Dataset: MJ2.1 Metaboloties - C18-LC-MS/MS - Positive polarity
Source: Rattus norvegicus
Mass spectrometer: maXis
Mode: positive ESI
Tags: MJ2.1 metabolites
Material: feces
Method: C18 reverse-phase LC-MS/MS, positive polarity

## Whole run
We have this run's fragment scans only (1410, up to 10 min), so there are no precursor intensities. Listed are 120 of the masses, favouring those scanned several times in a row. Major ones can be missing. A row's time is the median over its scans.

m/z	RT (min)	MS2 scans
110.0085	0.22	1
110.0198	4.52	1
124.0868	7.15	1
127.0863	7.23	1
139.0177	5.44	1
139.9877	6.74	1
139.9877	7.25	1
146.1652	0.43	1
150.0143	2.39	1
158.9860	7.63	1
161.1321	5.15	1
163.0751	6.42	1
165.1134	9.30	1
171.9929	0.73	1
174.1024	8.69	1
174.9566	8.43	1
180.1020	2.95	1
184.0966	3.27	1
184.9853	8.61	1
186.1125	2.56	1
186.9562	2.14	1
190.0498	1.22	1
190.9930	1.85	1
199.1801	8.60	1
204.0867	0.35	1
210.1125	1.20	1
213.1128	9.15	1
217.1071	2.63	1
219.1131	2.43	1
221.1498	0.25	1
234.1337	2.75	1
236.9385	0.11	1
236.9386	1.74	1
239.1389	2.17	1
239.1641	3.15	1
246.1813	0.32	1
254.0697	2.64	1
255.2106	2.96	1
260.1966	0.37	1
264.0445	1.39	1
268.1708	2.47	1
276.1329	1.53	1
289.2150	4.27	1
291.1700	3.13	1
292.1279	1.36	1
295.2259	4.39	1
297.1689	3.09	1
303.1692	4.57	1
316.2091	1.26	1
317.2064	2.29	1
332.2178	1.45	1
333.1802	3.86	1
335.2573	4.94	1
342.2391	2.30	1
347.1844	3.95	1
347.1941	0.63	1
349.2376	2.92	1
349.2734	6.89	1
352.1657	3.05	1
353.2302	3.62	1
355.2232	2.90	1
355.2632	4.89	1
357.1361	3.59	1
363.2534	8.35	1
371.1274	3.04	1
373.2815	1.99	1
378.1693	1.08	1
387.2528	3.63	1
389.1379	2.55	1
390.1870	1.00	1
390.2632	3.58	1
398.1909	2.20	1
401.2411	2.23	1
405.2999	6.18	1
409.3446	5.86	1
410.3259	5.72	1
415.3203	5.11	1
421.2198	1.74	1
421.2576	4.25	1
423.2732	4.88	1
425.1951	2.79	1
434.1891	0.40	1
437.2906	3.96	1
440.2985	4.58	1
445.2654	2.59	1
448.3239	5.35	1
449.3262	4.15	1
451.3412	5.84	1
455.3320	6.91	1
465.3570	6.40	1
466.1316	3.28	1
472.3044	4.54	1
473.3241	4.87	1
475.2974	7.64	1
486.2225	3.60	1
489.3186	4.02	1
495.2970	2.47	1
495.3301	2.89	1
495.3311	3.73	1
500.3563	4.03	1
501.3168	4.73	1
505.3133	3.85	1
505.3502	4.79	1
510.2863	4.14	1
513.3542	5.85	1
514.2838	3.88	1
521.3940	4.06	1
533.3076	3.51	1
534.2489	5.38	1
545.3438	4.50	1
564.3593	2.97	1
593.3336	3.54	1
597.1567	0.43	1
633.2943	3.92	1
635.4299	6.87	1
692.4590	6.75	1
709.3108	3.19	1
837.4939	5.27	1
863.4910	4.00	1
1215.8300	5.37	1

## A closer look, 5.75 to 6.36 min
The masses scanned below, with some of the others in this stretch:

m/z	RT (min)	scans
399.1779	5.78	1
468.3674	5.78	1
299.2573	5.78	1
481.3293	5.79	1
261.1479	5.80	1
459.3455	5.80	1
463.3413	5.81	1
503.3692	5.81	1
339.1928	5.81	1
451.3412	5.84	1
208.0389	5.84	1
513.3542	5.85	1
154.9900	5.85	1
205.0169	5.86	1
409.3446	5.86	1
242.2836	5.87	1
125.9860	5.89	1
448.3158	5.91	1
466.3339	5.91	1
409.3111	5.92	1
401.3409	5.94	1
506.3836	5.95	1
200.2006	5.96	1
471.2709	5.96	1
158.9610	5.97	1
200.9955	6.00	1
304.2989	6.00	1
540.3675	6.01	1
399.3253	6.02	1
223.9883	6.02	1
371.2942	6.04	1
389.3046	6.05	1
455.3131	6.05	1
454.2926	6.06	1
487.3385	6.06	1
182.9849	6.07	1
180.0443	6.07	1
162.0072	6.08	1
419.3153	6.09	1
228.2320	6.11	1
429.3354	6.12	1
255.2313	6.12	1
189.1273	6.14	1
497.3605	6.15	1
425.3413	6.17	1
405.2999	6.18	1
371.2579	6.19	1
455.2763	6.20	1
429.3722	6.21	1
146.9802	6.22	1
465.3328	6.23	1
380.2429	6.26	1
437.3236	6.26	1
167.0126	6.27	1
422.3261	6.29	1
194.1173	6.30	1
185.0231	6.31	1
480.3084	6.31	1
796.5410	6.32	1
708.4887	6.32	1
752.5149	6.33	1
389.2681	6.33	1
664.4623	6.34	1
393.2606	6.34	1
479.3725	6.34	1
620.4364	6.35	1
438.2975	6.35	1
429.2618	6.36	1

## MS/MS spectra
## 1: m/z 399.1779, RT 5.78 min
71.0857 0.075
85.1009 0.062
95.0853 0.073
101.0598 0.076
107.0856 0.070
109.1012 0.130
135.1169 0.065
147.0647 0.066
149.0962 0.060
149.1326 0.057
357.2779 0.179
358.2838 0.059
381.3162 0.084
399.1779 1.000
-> Small ions: 149.1326 C11H17+, 149.0962 C10H13O+, 135.1169 C10H15+, 109.1012 C8H13+, 107.0856 C8H11+, 101.0598 C5H9O2+, 95.0853 C7H11+, 85.1009 C6H13+, 71.0857 C5H11+. Formula: undetermined. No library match.

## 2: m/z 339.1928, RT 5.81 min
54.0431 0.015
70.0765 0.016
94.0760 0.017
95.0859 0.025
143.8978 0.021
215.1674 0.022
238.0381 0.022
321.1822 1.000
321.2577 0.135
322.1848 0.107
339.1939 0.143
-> C20H28NaO3+; most likely C20H28O3 as [M+Na]+. No structure assigned. This scan alone may not settle the call.
Chance of each structure for C20H28O3 [M+Na]+: CC(C)(O)c1ccc2c(c1)CCC1C(C)(C(=O)O)CCCC21C, p=0.35; CC(C)c1ccc2c(c1)C(O)CC1C(C)(C(=O)O)CCCC21C, p=0.11; other, p=0.54
Assigned peaks: 339.1939 C20H28NaO3+ (precursor); 321.1822 C20H26NaO2+ (loss of H2O)

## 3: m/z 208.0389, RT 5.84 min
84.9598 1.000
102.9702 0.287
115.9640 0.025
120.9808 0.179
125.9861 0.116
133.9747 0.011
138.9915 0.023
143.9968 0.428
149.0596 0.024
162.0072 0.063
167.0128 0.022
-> Probably not a sample metabolite as such: calcium adduct ion, CaC7H10N3O2+.

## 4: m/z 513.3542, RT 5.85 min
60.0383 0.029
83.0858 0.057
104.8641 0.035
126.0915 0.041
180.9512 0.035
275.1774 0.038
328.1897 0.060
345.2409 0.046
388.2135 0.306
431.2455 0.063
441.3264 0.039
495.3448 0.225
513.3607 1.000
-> Precursor loses H2O to 495.3448. Small ions: 126.0915 C7H12NO+, 83.0858 C6H11+. Formula: undetermined. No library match.

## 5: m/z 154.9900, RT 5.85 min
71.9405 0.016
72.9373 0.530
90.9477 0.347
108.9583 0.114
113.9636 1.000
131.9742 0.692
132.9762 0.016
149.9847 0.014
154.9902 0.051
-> Likely inorganic or metal-containing ion.

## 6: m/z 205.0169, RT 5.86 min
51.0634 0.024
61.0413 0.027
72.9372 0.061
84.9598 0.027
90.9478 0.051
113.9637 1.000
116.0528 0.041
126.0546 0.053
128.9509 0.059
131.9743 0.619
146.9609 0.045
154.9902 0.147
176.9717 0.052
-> Likely inorganic or metal-containing ion.

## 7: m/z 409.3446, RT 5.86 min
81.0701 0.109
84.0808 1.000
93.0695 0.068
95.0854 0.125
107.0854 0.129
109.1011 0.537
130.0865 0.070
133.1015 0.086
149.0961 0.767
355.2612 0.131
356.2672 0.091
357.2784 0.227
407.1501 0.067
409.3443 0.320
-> Tentatively the lipid FA 18:2 amide of lysine (C24H44N2O3, [M+H]+).
Assigned peaks: 409.3443 C24H45N2O3+ (precursor); 149.0961 C10H13O+; 133.1015 C10H13+; 130.0865 C6H12NO2+; 109.1011 C8H13+; 107.0854 C8H11+; 95.0854 C7H11+; 93.0695 C7H9+; 84.0808 C5H10N+; 81.0701 C6H9+

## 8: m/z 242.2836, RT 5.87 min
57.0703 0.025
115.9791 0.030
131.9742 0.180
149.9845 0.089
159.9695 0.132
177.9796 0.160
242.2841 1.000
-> The ion is C16H36N+.

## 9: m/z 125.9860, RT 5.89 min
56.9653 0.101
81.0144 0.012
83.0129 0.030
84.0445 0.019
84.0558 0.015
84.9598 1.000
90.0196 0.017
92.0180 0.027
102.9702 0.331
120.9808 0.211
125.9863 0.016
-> Probably not a sample metabolite as such: calcium adduct ion, CaC3H4NO2+.

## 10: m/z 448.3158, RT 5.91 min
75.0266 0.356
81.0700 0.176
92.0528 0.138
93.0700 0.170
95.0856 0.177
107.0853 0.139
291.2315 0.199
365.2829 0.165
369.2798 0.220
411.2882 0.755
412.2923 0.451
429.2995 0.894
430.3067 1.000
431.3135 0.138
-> Ion formula probably C27H43O5+. What was isolated is the M+1 isotope of that ion.

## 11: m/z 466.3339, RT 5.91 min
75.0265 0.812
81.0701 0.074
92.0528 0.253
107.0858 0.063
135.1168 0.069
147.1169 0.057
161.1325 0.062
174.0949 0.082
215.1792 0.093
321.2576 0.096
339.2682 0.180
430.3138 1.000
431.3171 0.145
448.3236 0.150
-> [M+H]+ of C27H47NO3S; a weak lead is CSCCNC(=O)CCC(C)C1CCC2C3CCC4CC(O)CCC4(C)C3CC(O)C12C or something close to it. Class: Steroids and steroid derivatives.
Chance of each structure for C27H47NO3S [M+H]+: CSCCNC(=O)CCC(C)C1CCC2C3CCC4CC(O)CCC4(C)C3CC(O)C12C, p=0.25; CSCCNC(=O)CCC(C)C1CCC2C3C(O)CC4CC(O)CCC4(C)C3CCC12C, p=0.19; other, p=0.56
Assigned peaks: 448.3236 C27H46NO2S+ (loss of H2O); 430.3138 C27H44NOS+ (loss of 2 H2O); 339.2682 C24H35O+; 321.2576 C24H33+; 215.1792 C16H23+; 174.0949 C8H16NOS+; 161.1325 C12H17+; 147.1169 C11H15+; 135.1168 C10H15+; 107.0858 C8H11+; 92.0528 C3H10NS+; 81.0701 C6H9+; 75.0265 C3H7S+

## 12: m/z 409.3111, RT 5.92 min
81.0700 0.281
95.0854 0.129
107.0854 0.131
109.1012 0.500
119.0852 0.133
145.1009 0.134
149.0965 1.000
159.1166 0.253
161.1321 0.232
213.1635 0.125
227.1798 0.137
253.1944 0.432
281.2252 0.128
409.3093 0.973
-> Ion formula probably C28H41O2+. Another ion of the same compound would help confirm this.
Assigned peaks: 409.3093 C28H41O2+ (precursor); 281.2252 C21H29+; 253.1944 C19H25+; 227.1798 C17H23+; 213.1635 C16H21+; 161.1321 C12H17+; 159.1166 C12H15+; 149.0965 C10H13O+; 145.1009 C11H13+; 119.0852 C9H11+; 109.1012 C8H13+; 107.0854 C8H11+; 95.0854 C7H11+; 81.0700 C6H9+

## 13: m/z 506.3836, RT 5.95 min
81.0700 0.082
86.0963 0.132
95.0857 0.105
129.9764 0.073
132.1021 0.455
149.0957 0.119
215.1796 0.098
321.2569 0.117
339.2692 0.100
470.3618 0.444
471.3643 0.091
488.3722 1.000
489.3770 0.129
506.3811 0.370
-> [M+H]+ of C30H51NO5; a weak lead is leucinodeoxycholic acid, CC(C)CC(NC(=O)CCC(C)C1CCC2C3CCC4CC(O)CCC4(C)C3CC(O)C12C)C(=O)O or something close to it. Class: Steroids and steroid derivatives.
Chance of each structure for C30H51NO5 [M+H]+: leucinodeoxycholic acid, CC(C)CC(NC(=O)CCC(C)C1CCC2C3CCC4CC(O)CCC4(C)C3CC(O)C12C)C(=O)O, p=0.43; Ile-DCA, CCC(C)C(NC(=O)CCC(C)C1CCC2C3CCC4CC(O)CCC4(C)C3CC(O)C12C)C(=O)O, p=0.07; other, p=0.50
Assigned peaks: 506.3811 C30H52NO5+ (precursor); 488.3722 C30H50NO4+ (loss of H2O); 470.3618 C30H48NO3+ (loss of 2 H2O); 215.1796 C16H23+; 149.0957 C10H13O+; 132.1021 C6H14NO2+; 129.9764 C3NO5+; 95.0857 C7H11+; 86.0963 C5H12N+; 81.0700 C6H9+

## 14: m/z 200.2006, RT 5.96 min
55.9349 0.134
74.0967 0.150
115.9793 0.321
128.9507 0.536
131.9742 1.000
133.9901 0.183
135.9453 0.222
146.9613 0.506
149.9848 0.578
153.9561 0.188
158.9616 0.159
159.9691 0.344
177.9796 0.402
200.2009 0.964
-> The ion is C12H26NO+. This scan alone may not settle the call. Much of the strong signal is not assigned to this ion.

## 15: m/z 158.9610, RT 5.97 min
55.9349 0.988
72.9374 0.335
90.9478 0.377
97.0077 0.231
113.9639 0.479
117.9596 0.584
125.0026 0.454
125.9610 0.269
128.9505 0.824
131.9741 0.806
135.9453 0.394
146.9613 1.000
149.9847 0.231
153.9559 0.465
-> Likely inorganic or metal-containing ion.

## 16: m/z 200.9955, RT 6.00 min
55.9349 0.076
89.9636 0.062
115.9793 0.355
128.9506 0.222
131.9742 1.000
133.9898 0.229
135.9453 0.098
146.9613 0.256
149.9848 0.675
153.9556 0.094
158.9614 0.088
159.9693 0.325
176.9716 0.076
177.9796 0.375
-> Likely inorganic or metal-containing ion.

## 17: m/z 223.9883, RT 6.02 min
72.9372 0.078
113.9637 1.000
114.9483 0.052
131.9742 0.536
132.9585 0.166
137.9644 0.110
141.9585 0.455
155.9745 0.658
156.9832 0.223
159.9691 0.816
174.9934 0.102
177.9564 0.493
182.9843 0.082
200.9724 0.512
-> Likely inorganic or metal-containing ion.

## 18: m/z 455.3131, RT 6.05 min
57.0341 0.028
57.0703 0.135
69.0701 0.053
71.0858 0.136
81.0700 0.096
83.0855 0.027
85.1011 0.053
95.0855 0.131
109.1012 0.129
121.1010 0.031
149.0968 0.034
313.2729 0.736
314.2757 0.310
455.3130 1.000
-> Ion formula probably C27H44NaO4+. Another ion of the same compound would help confirm this.
Assigned peaks: 455.3130 C27H44NaO4+ (precursor); 313.2729 C19H37O3+; 149.0968 C10H13O+; 121.1010 C9H13+; 109.1012 C8H13+; 95.0855 C7H11+; 85.1011 C6H13+; 81.0700 C6H9+; 71.0858 C5H11+; 69.0701 C5H9+; 57.0703 C4H9+

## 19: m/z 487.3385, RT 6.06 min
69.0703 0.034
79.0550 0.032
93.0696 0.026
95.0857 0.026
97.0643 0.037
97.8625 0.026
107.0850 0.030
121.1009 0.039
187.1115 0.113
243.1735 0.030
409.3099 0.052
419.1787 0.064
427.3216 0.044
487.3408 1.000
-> Small ions: 121.1009 C9H13+, 107.0850 C8H11+, 95.0857 C7H11+, 93.0696 C7H9+, 79.0550 C6H7+, 69.0703 C5H9+. Formula: undetermined. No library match.

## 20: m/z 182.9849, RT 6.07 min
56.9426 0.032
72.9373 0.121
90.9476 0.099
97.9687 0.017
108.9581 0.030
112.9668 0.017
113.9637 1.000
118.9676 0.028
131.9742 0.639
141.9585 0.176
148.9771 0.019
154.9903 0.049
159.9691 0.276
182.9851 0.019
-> Likely inorganic or metal-containing ion.

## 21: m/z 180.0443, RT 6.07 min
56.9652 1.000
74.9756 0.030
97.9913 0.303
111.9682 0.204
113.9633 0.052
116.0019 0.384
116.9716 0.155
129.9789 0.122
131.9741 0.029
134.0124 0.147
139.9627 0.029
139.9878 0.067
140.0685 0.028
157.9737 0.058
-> Probably not a sample metabolite as such: calcium adduct ion, CaC6H10N3O+.

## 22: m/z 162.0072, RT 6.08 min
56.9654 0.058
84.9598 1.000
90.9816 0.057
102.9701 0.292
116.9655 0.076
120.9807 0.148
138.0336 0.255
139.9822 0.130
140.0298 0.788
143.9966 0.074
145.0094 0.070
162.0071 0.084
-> Likely inorganic or metal-containing ion.

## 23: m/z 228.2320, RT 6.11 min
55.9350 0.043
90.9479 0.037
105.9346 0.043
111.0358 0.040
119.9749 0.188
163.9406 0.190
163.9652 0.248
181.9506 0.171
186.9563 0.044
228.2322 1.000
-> Likely inorganic or metal-containing ion.

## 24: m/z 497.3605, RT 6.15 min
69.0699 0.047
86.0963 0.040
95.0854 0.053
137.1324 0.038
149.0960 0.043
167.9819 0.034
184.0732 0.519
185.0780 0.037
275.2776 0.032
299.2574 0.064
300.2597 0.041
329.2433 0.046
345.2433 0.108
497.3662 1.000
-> Small ions: 137.1324 C10H17+, 95.0854 C7H11+, 86.0963 C5H12N+, 69.0699 C5H9+. Formula: undetermined. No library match.

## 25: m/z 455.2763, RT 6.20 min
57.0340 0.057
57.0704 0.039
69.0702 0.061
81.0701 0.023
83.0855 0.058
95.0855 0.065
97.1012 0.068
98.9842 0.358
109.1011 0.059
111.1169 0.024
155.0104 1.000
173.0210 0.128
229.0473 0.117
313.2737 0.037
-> Tentatively the lipid LPG O-15:1 (C21H43O8P, [M+H]+).
Assigned peaks: 229.0473 C6H14O7P+; 173.0210 C3H10O6P+; 155.0104 C3H8O5P+; 109.1011 C8H13+; 98.9842 H4O4P+; 97.1012 C7H13+; 95.0855 C7H11+; 83.0855 C6H11+; 69.0702 C5H9+; 57.0340 C3H5O+

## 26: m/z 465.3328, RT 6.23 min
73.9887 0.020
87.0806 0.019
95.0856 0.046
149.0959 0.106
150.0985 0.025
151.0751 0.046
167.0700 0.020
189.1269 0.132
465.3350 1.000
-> Ion formula probably C29H46NaO3+. Another ion of the same compound would help confirm this.
Assigned peaks: 465.3350 C29H46NaO3+ (precursor); 189.1269 C13H17O+; 167.0700 C9H11O3+; 151.0751 C9H11O2+; 149.0959 C10H13O+; 95.0856 C7H11+; 87.0806 C5H11O+

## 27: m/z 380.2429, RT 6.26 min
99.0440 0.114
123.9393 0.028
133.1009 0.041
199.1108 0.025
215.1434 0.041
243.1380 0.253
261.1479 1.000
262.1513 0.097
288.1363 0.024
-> C21H34NO5+; most likely C21H30O5 as [M+NH4]+. No structure assigned.
Assigned peaks: 261.1479 C16H21O3+; 215.1434 C15H19O+; 133.1009 C10H13+; 99.0440 C5H7O2+

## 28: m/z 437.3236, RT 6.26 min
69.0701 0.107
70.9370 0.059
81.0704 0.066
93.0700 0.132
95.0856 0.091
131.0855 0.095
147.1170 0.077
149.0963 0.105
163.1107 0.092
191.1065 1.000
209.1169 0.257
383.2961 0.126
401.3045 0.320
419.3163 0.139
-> Precursor loses 2 H2O to 401.3045. Tentative formulas, best first: C26H45O5+, score 0.72; C24H46NaO5+, score 0.18. Assuming C26H45O5+: assigned product ions: 419.3163 C26H43O4+, 401.3045 C26H41O3+, 383.2961 C26H39O2+, 209.1169 C12H17O3+, 191.1065 C12H15O2+, 149.0963 C10H13O+, 147.1170 C11H15+, 131.0855 C10H11+, 95.0856 C7H11+, 93.0700 C7H9+, 81.0704 C6H9+, 69.0701 C5H9+. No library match.

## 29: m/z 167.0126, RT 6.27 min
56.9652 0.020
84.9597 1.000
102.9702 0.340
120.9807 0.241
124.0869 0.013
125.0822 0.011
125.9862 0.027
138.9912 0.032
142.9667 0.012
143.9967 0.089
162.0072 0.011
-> Likely inorganic or metal-containing ion.

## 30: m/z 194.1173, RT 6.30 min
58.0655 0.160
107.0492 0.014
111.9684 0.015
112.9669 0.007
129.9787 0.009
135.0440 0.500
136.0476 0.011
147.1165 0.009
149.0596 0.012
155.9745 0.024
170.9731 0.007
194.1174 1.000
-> Tentatively (4-carboxyphenyl)methyl-trimethylazanium, C[N+](C)(C)Cc1ccc(C(=O)O)cc1 (C11H16NO2, [M]+).
Chance of each structure for C11H16NO2 [M]+: (4-carboxyphenyl)methyl-trimethylazanium, C[N+](C)(C)Cc1ccc(C(=O)O)cc1, p=0.58; (3-carboxyphenyl)methyl-trimethylazanium, C[N+](C)(C)Cc1cccc(C(=O)O)c1, p=0.06; other, p=0.36
Assigned peaks: 194.1174 C11H16NO2+ (precursor); 135.0440 C8H7O2+ (loss of C3H9N); 58.0655 C3H8N+

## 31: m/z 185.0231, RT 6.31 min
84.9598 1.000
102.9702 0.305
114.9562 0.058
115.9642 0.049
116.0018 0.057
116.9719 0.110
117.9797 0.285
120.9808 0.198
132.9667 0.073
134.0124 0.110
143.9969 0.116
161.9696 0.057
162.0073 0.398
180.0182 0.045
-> Probably not a sample metabolite as such: calcium adduct ion, CaC5H9N2O3+.

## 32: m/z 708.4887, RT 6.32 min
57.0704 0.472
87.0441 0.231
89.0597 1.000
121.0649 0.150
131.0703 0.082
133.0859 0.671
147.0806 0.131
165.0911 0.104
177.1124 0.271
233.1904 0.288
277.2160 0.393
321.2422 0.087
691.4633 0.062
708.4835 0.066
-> Tentatively Octoxynol-11, CC(C)(C)CC(C)(C)c1ccc(OCCOCCOCCOCCOCCOCCOCCOCCOCCOCCOCCO)cc1 (C36H66O12, [M+NH4]+). Class: Benzene and substituted derivatives.
Chance of each structure for C36H66O12 [M+NH4]+: Octoxynol-11, CC(C)(C)CC(C)(C)c1ccc(OCCOCCOCCOCCOCCOCCOCCOCCOCCOCCOCCO)cc1, p=0.65; CCCCCCCCc1ccc(OCCOCCOCCOCCOCCOCCOCCOCCOCCOCCOCCO)cc1, p=0.03; other, p=0.32
Assigned peaks: 708.4835 C36H70NO12+ (precursor); 691.4633 C36H67O12+ (loss of NH3); 321.2422 C20H33O3+; 277.2160 C18H29O2+; 233.1904 C16H25O+; 177.1124 C8H17O4+; 165.0911 C10H13O2+; 147.0806 C10H11O+; 133.0859 C6H13O3+; 131.0703 C6H11O3+; 121.0649 C8H9O+; 89.0597 C4H9O2+; 87.0441 C4H7O2+; 57.0704 C4H9+

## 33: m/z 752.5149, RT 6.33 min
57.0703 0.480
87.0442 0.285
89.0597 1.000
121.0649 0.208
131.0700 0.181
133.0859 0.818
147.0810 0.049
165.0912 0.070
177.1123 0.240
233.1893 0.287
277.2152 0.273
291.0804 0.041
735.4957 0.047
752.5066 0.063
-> [M+NH4]+ of C38H70O13, probably CC(C)(C)CC(C)(C)c1ccc(OCCOCCOCCOCCOCCOCCOCCOCCOCCOCCOCCOCCO)cc1. Class: Benzene and substituted derivatives.
Chance of each structure for C38H70O13 [M+NH4]+: CC(C)(C)CC(C)(C)c1ccc(OCCOCCOCCOCCOCCOCCOCCOCCOCCOCCOCCOCCO)cc1, p=0.75; CCCCCCCCc1ccc(OCCOCCOCCOCCOCCOCCOCCOCCOCCOCCOCCOCCO)cc1, p=0.04; other, p=0.21
Assigned peaks: 752.5066 C38H74NO13+ (precursor); 277.2152 C18H29O2+ (*CCOCCOc1ccc(C(C)(C)CC(C)(C)C)cc1); 233.1893 C16H25O+ (*CCOc1ccc(C(C)(C)CC(C)(C)C)cc1); 177.1123 C8H17O4+ (*CCOCCOCCOCCO); 165.0912 C10H13O2+; 147.0810 C10H11O+; 133.0859 C6H13O3+ (*CCOCCOCCO); 131.0700 C6H11O3+; 121.0649 C8H9O+; 89.0597 C4H9O2+ (*CCOCCO); 87.0442 C4H7O2+; 57.0703 C4H9+ (*C(C)(C)C)

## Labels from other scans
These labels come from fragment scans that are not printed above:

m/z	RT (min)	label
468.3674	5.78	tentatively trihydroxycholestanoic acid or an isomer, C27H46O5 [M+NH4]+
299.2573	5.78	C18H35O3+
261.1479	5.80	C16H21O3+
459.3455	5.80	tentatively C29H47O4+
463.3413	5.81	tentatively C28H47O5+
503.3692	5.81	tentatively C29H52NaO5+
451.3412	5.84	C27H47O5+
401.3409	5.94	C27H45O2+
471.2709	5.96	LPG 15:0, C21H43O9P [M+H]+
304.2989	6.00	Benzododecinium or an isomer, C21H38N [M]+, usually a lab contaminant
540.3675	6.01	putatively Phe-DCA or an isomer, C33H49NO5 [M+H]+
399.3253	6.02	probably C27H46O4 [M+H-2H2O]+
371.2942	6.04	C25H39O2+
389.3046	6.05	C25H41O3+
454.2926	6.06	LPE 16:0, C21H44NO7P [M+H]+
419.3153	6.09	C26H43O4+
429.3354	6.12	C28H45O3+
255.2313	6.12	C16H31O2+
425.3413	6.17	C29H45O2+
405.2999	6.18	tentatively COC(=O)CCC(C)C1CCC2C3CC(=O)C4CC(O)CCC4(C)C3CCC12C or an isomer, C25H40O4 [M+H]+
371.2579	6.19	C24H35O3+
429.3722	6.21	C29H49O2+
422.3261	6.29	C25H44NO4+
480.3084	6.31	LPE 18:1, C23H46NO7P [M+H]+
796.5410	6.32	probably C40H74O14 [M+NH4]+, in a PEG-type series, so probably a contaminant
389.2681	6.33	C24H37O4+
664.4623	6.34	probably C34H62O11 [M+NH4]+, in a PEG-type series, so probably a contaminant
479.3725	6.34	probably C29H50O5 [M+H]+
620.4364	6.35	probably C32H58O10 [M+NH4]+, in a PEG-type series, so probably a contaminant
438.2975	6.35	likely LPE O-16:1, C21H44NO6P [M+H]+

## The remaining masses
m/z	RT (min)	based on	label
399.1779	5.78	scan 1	no label
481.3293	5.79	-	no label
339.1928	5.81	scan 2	probably C20H28O3 [M+Na]+
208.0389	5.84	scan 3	probably a calcium adduct ion
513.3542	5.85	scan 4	no label
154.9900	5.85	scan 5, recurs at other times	probably an inorganic or metal-containing ion (perhaps background, or a peak's tail)
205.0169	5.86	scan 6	probably an inorganic or metal-containing ion
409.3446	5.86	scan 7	tentatively FA 18:2 amide of lysine, C24H44N2O3 [M+H]+
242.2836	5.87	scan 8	probably C16H36N+
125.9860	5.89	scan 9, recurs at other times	probably a calcium adduct ion (perhaps background, or a peak's tail)
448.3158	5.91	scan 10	perhaps an isotope peak of C27H43O5+
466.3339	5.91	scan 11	tentatively CSCCNC(=O)CCC(C)C1CCC2C3CCC4CC(O)CCC4(C)C3CC(O)C12C or an isomer, C27H47NO3S [M+H]+
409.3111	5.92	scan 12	tentatively C28H41O2+
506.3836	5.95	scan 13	tentatively leucinodeoxycholic acid or an isomer, C30H51NO5 [M+H]+
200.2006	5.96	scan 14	probably C12H26NO+ (the spectrum may be mixed)
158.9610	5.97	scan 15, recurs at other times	probably an inorganic or metal-containing ion (perhaps background, or a peak's tail)
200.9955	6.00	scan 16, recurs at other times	probably an inorganic or metal-containing ion (perhaps background, or a peak's tail)
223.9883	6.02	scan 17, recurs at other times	probably an inorganic or metal-containing ion (perhaps background, or a peak's tail)
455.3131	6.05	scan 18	tentatively C27H44NaO4+
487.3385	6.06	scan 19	no label
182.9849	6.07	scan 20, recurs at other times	probably an inorganic or metal-containing ion (perhaps background, or a peak's tail)
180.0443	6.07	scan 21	probably a calcium adduct ion
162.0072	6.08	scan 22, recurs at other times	probably an inorganic or metal-containing ion (perhaps background, or a peak's tail)
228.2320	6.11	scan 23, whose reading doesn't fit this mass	no label
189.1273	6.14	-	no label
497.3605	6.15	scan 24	no label
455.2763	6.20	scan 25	tentatively LPG O-15:1, C21H43O8P [M+H]+
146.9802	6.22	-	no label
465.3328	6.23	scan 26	tentatively C29H46NaO3+
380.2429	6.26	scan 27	probably C21H30O5 [M+NH4]+
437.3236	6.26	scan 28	no label
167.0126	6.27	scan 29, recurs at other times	probably an inorganic or metal-containing ion (perhaps background, or a peak's tail)
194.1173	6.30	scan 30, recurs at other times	tentatively (4-carboxyphenyl)methyl-trimethylazanium, C11H16NO2 [M]+, usually a lab contaminant (perhaps background, or a peak's tail)
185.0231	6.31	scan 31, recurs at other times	probably a calcium adduct ion (perhaps background, or a peak's tail)
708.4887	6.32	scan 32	tentatively Octoxynol-11, C36H66O12 [M+NH4]+, usually a lab contaminant
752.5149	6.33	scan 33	likely CC(C)(C)CC(C)(C)c1ccc(OCCOCCOCCOCCOCCOCCOCCOCCOCCOCCOCCOCCO)cc1, C38H70O13 [M+NH4]+, usually a lab contaminant
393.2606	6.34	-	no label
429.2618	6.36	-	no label